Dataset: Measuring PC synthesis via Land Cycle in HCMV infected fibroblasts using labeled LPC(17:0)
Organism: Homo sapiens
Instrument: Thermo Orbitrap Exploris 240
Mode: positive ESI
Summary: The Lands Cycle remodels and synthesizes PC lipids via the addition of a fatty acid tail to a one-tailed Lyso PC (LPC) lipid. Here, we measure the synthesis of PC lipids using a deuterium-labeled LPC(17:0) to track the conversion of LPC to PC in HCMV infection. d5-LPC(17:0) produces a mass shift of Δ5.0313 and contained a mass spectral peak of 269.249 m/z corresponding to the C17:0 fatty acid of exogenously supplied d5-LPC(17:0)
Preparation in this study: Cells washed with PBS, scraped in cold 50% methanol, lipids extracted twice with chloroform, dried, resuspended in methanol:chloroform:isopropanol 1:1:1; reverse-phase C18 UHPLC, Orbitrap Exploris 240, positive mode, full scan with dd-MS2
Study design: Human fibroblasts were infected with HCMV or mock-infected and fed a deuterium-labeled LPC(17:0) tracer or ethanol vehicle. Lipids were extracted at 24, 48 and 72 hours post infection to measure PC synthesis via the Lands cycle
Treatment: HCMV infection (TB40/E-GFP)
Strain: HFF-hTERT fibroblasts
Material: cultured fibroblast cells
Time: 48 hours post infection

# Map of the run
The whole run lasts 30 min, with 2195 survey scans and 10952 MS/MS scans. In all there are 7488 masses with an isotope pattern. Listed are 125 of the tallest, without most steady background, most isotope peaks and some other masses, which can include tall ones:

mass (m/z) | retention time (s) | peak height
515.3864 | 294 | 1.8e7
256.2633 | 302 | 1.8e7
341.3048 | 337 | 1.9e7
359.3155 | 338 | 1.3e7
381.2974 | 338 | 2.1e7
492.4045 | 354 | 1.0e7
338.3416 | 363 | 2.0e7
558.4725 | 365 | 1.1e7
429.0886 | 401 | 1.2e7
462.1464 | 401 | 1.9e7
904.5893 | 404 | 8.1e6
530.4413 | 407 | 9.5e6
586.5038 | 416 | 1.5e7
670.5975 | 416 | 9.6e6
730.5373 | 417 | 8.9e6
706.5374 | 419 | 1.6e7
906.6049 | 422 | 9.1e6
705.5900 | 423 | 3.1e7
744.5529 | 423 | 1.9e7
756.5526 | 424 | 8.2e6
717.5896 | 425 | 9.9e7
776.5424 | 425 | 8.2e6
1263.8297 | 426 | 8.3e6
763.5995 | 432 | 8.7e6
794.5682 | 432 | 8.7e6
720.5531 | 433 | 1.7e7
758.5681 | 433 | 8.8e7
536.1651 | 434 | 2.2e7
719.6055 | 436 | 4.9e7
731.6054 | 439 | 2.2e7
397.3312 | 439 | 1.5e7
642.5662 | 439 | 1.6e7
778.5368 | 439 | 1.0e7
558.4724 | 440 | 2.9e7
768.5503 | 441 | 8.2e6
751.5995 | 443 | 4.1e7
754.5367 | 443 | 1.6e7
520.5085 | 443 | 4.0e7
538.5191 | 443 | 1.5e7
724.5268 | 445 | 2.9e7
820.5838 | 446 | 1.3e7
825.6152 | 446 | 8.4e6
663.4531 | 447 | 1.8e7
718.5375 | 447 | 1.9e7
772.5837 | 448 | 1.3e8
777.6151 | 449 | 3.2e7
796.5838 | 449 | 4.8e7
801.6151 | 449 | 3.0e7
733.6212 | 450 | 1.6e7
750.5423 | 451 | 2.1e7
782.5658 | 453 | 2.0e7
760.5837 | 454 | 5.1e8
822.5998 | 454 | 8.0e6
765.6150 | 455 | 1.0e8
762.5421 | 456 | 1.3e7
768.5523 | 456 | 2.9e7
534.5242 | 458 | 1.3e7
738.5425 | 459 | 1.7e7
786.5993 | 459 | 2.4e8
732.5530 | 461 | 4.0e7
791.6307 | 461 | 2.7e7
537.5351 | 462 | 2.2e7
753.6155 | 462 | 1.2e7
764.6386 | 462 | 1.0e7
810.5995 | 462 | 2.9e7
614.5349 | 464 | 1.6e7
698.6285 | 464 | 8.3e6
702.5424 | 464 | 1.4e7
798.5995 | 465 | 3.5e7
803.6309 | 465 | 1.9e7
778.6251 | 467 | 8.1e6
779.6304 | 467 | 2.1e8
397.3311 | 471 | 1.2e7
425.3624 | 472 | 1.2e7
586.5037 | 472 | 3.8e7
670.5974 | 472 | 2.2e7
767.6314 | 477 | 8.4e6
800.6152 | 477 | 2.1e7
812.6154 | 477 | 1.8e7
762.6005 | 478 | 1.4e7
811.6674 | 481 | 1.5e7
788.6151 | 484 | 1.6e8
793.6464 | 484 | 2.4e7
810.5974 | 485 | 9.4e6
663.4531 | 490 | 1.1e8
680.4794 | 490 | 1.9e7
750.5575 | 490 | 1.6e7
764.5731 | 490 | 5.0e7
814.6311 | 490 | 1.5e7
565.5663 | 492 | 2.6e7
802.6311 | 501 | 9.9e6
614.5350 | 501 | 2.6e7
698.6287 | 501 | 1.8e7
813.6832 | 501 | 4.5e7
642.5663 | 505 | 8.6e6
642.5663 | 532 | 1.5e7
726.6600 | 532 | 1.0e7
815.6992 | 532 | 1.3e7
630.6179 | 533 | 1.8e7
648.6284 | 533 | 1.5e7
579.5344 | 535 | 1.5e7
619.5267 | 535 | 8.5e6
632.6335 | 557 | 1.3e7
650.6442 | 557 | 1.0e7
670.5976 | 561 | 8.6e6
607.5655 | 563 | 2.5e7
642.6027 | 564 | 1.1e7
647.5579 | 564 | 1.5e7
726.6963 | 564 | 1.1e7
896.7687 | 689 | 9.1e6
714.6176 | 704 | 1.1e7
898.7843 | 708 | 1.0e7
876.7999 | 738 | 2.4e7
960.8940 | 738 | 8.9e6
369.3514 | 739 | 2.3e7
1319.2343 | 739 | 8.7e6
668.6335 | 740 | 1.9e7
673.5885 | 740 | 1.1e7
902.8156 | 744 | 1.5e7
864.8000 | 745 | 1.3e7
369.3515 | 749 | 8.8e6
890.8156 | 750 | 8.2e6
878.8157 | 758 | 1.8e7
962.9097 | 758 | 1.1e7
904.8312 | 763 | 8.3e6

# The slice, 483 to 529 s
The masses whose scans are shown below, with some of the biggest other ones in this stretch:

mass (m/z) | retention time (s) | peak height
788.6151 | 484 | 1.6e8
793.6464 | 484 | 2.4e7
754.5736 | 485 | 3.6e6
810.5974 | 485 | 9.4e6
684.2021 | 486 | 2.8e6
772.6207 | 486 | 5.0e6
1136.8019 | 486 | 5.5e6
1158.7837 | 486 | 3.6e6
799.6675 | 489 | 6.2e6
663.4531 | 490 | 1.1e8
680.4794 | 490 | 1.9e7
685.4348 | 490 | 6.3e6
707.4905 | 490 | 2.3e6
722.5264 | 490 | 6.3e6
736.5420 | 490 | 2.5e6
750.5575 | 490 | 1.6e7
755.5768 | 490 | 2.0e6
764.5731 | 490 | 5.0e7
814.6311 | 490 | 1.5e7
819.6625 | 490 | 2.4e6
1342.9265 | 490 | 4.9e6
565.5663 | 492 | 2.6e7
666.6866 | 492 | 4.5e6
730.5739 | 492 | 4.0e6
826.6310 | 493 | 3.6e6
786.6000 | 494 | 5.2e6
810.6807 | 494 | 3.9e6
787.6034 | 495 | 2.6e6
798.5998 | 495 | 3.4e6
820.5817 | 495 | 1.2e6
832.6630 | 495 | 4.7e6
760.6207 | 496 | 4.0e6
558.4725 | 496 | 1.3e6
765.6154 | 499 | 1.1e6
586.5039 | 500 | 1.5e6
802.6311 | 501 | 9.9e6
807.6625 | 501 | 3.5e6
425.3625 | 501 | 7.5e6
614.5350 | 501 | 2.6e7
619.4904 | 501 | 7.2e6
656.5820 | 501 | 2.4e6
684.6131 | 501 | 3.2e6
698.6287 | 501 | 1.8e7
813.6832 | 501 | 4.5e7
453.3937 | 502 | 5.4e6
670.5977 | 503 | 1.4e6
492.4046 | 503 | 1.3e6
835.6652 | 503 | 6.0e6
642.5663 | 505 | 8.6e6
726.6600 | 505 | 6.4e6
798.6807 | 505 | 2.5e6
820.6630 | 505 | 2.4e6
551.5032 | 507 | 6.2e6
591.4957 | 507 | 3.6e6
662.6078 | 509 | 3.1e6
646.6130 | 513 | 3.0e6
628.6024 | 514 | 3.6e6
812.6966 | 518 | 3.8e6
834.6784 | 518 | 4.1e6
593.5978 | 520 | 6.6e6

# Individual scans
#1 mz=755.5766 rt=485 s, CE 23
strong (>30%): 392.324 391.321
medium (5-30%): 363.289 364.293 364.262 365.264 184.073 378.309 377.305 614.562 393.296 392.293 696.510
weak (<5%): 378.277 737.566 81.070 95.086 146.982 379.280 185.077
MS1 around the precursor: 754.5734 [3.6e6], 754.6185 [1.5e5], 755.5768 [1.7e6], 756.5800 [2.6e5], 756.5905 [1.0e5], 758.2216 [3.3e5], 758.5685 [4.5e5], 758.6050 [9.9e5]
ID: Composition C43H81NO7P+; not identified further. Likely class: Glycerophospholipids. The selected precursor is its M+1 isotope peak.

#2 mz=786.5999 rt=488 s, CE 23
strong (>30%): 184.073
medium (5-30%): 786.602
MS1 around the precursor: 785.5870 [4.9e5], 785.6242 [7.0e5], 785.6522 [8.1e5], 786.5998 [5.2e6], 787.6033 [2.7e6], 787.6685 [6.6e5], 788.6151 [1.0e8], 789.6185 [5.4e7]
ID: Tentative composition C44H85NO8P+.
Fragment ions: 184.073 C5H15NO4P+; 786.602 C44H85NO8P+ precursor

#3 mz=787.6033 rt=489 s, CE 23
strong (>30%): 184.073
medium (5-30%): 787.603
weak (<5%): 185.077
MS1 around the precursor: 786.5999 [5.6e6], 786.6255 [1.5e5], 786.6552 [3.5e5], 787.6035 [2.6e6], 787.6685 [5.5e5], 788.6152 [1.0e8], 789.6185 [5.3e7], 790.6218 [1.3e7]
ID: Composition C44H85NO8P+; not identified further. The selected precursor is its M+1 isotope peak.

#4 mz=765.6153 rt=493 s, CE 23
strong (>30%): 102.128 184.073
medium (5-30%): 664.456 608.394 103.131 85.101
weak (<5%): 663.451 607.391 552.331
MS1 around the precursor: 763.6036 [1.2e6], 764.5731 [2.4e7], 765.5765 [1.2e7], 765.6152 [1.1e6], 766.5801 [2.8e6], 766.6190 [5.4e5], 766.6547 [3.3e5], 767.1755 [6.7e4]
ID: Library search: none. No confident formula. The spectrum may be mixed.

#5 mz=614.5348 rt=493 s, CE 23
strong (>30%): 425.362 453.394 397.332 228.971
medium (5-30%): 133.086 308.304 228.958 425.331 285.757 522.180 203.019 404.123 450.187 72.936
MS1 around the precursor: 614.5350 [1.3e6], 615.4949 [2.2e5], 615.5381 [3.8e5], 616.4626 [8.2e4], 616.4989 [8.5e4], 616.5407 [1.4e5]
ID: Composition C36H72NO6+; not identified further. This scan alone may not settle the call.

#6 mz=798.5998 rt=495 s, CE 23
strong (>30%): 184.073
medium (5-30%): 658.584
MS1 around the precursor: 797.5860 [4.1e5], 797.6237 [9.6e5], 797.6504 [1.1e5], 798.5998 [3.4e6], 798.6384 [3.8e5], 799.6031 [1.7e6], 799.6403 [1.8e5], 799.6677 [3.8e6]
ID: Tentative composition C45H85NO8P+.
Fragment ions: 184.073 C5H15NO4P+

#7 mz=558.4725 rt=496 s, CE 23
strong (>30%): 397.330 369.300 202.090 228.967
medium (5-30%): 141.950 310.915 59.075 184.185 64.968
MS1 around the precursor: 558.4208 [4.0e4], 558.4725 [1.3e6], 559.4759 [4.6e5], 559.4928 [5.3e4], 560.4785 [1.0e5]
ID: Composition C32H64NO6+; not identified further. This scan alone may not settle the call. Some main peaks are unassigned, so the spectrum may be mixed.

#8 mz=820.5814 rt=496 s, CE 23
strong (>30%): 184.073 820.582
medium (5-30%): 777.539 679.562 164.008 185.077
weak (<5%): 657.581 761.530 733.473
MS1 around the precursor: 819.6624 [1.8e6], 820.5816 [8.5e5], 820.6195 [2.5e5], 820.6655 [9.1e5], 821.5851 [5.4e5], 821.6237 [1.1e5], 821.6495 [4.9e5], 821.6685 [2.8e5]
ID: Composition C45H84NNaO8P+; not identified further. This scan alone may not settle the call. The spectrum may be mixed.
Fragment ions: 164.008 C2H8NNaO4P+; 679.562 C43H76NaO4+; 777.539 C43H79NaO8P+ (C2H5N lost); 820.582 C45H84NNaO8P+ precursor

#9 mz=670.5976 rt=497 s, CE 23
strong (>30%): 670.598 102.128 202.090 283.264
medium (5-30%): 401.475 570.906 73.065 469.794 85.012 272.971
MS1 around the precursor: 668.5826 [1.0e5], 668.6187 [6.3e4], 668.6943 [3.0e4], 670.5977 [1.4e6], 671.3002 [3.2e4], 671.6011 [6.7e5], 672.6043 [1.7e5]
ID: Composition C40H80NO6+; not identified further. This scan alone may not settle the call.

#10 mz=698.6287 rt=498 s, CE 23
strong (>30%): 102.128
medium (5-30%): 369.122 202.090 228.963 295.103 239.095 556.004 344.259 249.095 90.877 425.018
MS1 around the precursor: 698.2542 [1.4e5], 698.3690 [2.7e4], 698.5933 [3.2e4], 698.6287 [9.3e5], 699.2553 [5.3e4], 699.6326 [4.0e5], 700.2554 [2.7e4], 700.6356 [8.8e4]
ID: Tentative composition C42H84NO6+. This scan alone may not settle the call.
Fragment ions: 102.128 C6H16N+; 344.259 C22H34NO2+

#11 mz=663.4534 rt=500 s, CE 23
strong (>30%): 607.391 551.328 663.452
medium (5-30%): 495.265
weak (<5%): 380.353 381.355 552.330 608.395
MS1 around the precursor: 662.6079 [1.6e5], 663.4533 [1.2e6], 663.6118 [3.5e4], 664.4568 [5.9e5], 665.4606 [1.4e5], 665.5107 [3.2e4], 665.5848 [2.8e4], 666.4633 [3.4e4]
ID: Likely Tris(2,4-di-tert-butylphenyl)phosphate, CC(C)(C)c1ccc(OP(=O)(Oc2ccc(C(C)(C)C)cc2C(C)(C)C)Oc2ccc(C(C)(C)C)cc2C(C)(C)C)c(C(C)(C)C)c1 (C42H63O4P, [M+H]+). Likely class: Organic phosphoric acids and derivatives.
Fragment ions: 495.265 C30H40O4P+; 551.328 C34H48O4P+; 607.391 C38H56O4P+ (C4H8 lost); 663.452 C42H64O4P+ precursor
Chance of each structure for C42H63O4P [M+H]+: Tris(2,4-di-tert-butylphenyl)phosphate, CC(C)(C)c1ccc(OP(=O)(Oc2ccc(C(C)(C)C)cc2C(C)(C)C)Oc2ccc(C(C)(C)C)cc2C(C)(C)C)c(C(C)(C)C)c1: 0.78; not listed: 0.22

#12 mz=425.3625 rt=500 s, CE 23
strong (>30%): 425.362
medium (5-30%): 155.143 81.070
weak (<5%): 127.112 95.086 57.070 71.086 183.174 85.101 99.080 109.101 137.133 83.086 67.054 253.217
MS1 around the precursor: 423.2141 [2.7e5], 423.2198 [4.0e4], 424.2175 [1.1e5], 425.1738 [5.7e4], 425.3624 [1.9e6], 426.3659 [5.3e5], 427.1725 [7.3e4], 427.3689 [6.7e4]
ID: Appears at about the same time as scan 5, which has this ion among its fragments, so it may be a piece formed before the scan. Going by this scan only: Composition C26H49O4+; not identified further. May be an in-source fragment.
Fragment ions: 57.070 C4H9+; 67.054 C5H7+; 71.086 C5H11+; 81.070 C6H9+; 83.086 C6H11+; 85.101 C6H13+; 95.086 C7H11+; 99.080 C6H11O+; 109.101 C8H13+; 127.112 C8H15O+; 137.133 C10H17+; 155.143 C10H19O+; 183.174 C12H23O+; 253.217 C16H29O2+; 425.362 C26H49O4+ precursor

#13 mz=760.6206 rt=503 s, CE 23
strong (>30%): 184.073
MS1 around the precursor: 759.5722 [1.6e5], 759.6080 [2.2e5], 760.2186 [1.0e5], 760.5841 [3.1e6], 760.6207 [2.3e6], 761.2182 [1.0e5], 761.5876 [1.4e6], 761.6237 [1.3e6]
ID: Probably PC O-35:1, C43H86NO7P, as [M+H]+. This scan alone may not settle the call. The spectrum may be mixed.
Fragment ions: 184.073 C5H15NO4P+

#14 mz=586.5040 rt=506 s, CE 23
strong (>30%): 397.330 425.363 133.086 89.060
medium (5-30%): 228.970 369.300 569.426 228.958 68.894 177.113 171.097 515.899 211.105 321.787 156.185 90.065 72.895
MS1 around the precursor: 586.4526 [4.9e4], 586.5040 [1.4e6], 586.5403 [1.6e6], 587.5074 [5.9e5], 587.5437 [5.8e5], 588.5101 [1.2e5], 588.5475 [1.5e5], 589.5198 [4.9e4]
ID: Tentative composition C34H68NO6+.
Fragment ions: 369.300 C22H41O4+; 397.330 C24H45O4+; 425.363 C26H49O4+

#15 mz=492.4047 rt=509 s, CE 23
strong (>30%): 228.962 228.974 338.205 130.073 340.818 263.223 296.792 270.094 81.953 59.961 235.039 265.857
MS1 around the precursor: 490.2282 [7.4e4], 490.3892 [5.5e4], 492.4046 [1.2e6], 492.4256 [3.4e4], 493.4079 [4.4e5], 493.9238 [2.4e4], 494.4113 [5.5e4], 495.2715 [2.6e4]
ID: Tentative composition C30H54NO4+. This scan alone may not settle the call. Some main peaks are unassigned, so the spectrum may be mixed.

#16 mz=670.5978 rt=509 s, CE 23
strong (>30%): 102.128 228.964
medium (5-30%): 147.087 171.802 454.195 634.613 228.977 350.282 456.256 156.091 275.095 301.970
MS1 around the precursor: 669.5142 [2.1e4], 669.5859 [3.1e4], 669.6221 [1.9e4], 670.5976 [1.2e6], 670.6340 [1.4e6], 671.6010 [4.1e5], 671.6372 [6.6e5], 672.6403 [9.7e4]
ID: Composition C40H80NO6+; not identified further. This scan alone may not settle the call. The spectrum may be mixed.

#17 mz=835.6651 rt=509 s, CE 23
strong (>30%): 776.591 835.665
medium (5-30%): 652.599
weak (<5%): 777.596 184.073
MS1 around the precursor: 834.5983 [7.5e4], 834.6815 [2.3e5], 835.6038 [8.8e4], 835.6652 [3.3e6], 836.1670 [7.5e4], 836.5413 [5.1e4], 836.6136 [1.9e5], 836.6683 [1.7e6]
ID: [M+Na]+ of SM 42:2;O2, C47H93N2O6P.
Fragment ions: 652.599 C42H79NNaO2+; 776.591 C44H84NNaO6P+ (C3H9N lost); 835.665 C47H93N2NaO6P+ precursor

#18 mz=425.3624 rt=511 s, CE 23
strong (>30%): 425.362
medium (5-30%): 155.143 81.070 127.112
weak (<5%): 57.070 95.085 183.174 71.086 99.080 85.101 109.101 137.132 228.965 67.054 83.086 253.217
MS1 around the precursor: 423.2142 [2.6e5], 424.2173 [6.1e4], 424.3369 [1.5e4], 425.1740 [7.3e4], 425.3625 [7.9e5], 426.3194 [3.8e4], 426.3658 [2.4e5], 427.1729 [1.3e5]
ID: This mass peaks at the same time as that of scan 5, whose fragments include this mass, so it may be a piece formed before the scan. From this scan alone: Composition C26H49O4+; not identified further. May be an in-source fragment.
Fragment ions: 57.070 C4H9+; 67.054 C5H7+; 71.086 C5H11+; 81.070 C6H9+; 83.086 C6H11+; 85.101 C6H13+; 95.085 C7H11+; 99.080 C6H11O+; 109.101 C8H13+; 127.112 C8H15O+; 137.132 C10H17+; 155.143 C10H19O+; 183.174 C12H23O+; 253.217 C16H29O2+; 425.362 C26H49O4+ precursor

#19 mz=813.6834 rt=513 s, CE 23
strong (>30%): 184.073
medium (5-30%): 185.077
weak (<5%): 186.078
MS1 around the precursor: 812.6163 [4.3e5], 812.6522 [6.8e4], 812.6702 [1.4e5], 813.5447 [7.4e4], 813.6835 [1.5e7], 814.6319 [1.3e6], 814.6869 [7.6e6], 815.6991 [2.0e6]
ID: Elutes with scan 17, and together they fit one molecule, C47H93N2O6P, as [M+Na]+ there and [M+H]+ here. That would make the ion C47H94N2O6P+.
Fragment ions: 184.073 C5H15NO4P+

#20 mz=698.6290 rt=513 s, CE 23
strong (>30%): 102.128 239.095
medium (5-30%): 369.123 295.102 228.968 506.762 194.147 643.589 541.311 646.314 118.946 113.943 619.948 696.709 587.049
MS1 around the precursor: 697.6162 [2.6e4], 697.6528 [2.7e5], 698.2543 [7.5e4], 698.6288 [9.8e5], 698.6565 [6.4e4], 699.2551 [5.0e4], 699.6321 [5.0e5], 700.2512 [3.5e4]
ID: Tentative composition C42H84NO6+. This scan alone may not settle the call.

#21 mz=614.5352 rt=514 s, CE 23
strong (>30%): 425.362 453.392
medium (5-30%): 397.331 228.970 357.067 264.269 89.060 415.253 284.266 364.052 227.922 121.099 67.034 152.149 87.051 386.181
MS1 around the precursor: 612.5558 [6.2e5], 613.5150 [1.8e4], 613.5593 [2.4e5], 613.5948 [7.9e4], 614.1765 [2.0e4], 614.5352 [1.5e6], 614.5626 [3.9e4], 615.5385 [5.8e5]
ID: Tentative composition C36H72NO6+.
Fragment ions: 264.269 C18H34N+; 397.331 C24H45O4+; 425.362 C26H49O4+

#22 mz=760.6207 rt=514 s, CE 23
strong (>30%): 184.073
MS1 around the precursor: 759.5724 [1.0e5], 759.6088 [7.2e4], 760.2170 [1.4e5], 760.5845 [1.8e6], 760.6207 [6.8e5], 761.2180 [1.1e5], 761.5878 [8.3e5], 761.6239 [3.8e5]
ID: [M+H]+ of PC O-35:1, C43H86NO7P.
Fragment ions: 184.073 C5H15NO4P+

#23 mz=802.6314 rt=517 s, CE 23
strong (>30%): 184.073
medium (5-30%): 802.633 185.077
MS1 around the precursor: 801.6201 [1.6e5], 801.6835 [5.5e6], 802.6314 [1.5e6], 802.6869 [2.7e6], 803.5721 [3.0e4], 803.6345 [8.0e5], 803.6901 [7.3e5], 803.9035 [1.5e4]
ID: C45H89NO8P+; most likely C45H88NO8P as [M+H]+. No structure assigned.
Fragment ions: 184.073 C5H15NO4P+; 802.633 C45H89NO8P+ precursor

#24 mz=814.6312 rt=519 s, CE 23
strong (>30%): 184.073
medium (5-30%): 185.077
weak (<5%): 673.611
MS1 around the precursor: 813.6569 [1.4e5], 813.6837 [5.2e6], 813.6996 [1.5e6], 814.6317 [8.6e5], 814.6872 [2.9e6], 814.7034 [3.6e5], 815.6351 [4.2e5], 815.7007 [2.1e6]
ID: C46H89NO8P+; most likely C46H88NO8P as [M+H]+. No structure assigned.
Fragment ions: 184.073 C5H15NO4P+

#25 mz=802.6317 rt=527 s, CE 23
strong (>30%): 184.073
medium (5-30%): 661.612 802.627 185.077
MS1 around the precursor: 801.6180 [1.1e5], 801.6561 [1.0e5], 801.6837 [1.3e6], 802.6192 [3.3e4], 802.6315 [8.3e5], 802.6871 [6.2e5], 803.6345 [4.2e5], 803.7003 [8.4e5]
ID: Composition C45H89NO8P+; not identified further.
Fragment ions: 184.073 C5H15NO4P+; 661.612 C43H81O4+; 802.627 C45H89NO8P+ precursor

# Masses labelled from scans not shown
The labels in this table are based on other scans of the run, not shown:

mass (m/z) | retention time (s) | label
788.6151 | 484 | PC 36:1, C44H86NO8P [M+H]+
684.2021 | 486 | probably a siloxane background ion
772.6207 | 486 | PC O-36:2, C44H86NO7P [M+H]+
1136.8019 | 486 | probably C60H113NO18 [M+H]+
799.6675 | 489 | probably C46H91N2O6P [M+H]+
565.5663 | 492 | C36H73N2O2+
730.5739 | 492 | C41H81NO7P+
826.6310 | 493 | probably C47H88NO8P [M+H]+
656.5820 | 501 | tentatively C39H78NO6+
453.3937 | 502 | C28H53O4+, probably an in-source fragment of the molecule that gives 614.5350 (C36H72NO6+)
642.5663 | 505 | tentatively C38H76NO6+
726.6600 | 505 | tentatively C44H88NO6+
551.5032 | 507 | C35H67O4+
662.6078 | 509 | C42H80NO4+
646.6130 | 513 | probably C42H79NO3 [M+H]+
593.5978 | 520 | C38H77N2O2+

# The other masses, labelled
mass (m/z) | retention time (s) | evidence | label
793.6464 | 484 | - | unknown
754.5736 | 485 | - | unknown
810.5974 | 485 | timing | probably [M+Na]+ of the molecule that gives 788.6151 (PC 36:1)
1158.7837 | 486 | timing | probably [M+Na]+ of the molecule that gives 1136.8019 (C60H113NO18)
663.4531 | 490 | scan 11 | likely Tris(2,4-di-tert-butylphenyl)phosphate, C42H63O4P [M+H]+, usually a lab contaminant
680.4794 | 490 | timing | probably [M+NH4]+ of the molecule that gives 663.4531 (likely Tris(2,4-di-tert-butylphenyl)phosphate), usually a lab contaminant
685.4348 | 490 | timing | probably [M+Na]+ of the molecule that gives 663.4531 (likely Tris(2,4-di-tert-butylphenyl)phosphate), usually a lab contaminant
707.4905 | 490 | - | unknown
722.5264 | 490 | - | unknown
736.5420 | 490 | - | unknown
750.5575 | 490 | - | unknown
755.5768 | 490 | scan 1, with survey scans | probably an isotope peak of 754.5736
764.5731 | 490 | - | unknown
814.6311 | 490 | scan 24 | probably C46H88NO8P [M+H]+
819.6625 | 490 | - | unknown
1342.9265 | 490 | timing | probably [2M+NH4]+ of the molecule that gives 663.4531 (likely Tris(2,4-di-tert-butylphenyl)phosphate), usually a lab contaminant
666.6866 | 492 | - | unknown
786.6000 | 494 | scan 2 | tentatively C44H85NO8P+
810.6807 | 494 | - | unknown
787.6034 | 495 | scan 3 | perhaps an isotope peak of C44H85NO8P+
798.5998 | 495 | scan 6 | tentatively C45H85NO8P+
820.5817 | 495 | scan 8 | probably C45H84NNaO8P+ (the spectrum may be mixed)
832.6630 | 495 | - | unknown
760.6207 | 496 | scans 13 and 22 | likely PC O-35:1, C43H86NO7P [M+H]+ (the spectrum may be mixed)
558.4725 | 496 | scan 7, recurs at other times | probably C32H64NO6+ (the spectrum may be mixed) (perhaps background, or a peak's tail)
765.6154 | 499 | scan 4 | unknown
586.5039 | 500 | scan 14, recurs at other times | tentatively C34H68NO6+ (perhaps background, or a peak's tail)
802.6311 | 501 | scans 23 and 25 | probably C45H88NO8P [M+H]+
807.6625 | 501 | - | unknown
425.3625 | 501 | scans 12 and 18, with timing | C26H49O4+, probably an in-source fragment of the molecule that gives 614.5350 (C36H72NO6+)
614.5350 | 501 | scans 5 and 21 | probably C36H72NO6+
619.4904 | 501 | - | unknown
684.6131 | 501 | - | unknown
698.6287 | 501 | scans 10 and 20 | tentatively C42H84NO6+
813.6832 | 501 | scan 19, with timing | probably [M+H]+ of the molecule that gives 835.6652 (SM 42:2;O2)
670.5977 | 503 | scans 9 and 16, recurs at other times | probably C40H80NO6+ (perhaps background, or a peak's tail)
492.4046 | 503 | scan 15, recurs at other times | tentatively C30H54NO4+ (the spectrum may be mixed) (perhaps background, or a peak's tail)
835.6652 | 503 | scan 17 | SM 42:2;O2, C47H93N2O6P [M+Na]+
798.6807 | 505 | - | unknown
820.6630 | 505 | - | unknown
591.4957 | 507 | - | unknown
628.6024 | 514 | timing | probably [M+H-H2O]+ of the molecule that gives 646.6130 (C42H79NO3)
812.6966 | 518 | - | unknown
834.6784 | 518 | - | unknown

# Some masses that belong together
- At 484 s, 2 masses probably come from one molecule, PC 36:1 (C44H86NO8P): 788.6151 [M+H]+ and 810.5974 [M+Na]+.
- At 486 s, 2 masses probably come from one molecule, C60H113NO18: 1136.8019 [M+H]+ and 1158.7837 [M+Na]+.
- At 490 s, 4 masses probably come from one molecule, likely Tris(2,4-di-tert-butylphenyl)phosphate (C42H63O4P), usually a lab contaminant: 663.4531 [M+H]+, 685.4348 [M+Na]+, 680.4794 [M+NH4]+ and 1342.9265 [2M+NH4]+.
- At 503 s, 2 masses probably come from one molecule, SM 42:2;O2 (C47H93N2O6P): 835.6652 [M+Na]+ and 813.6832 [M+H]+.
- At 513 s, 2 masses probably come from one molecule, C42H79NO3: 646.6130 [M+H]+ and 628.6024 [M+H-H2O]+.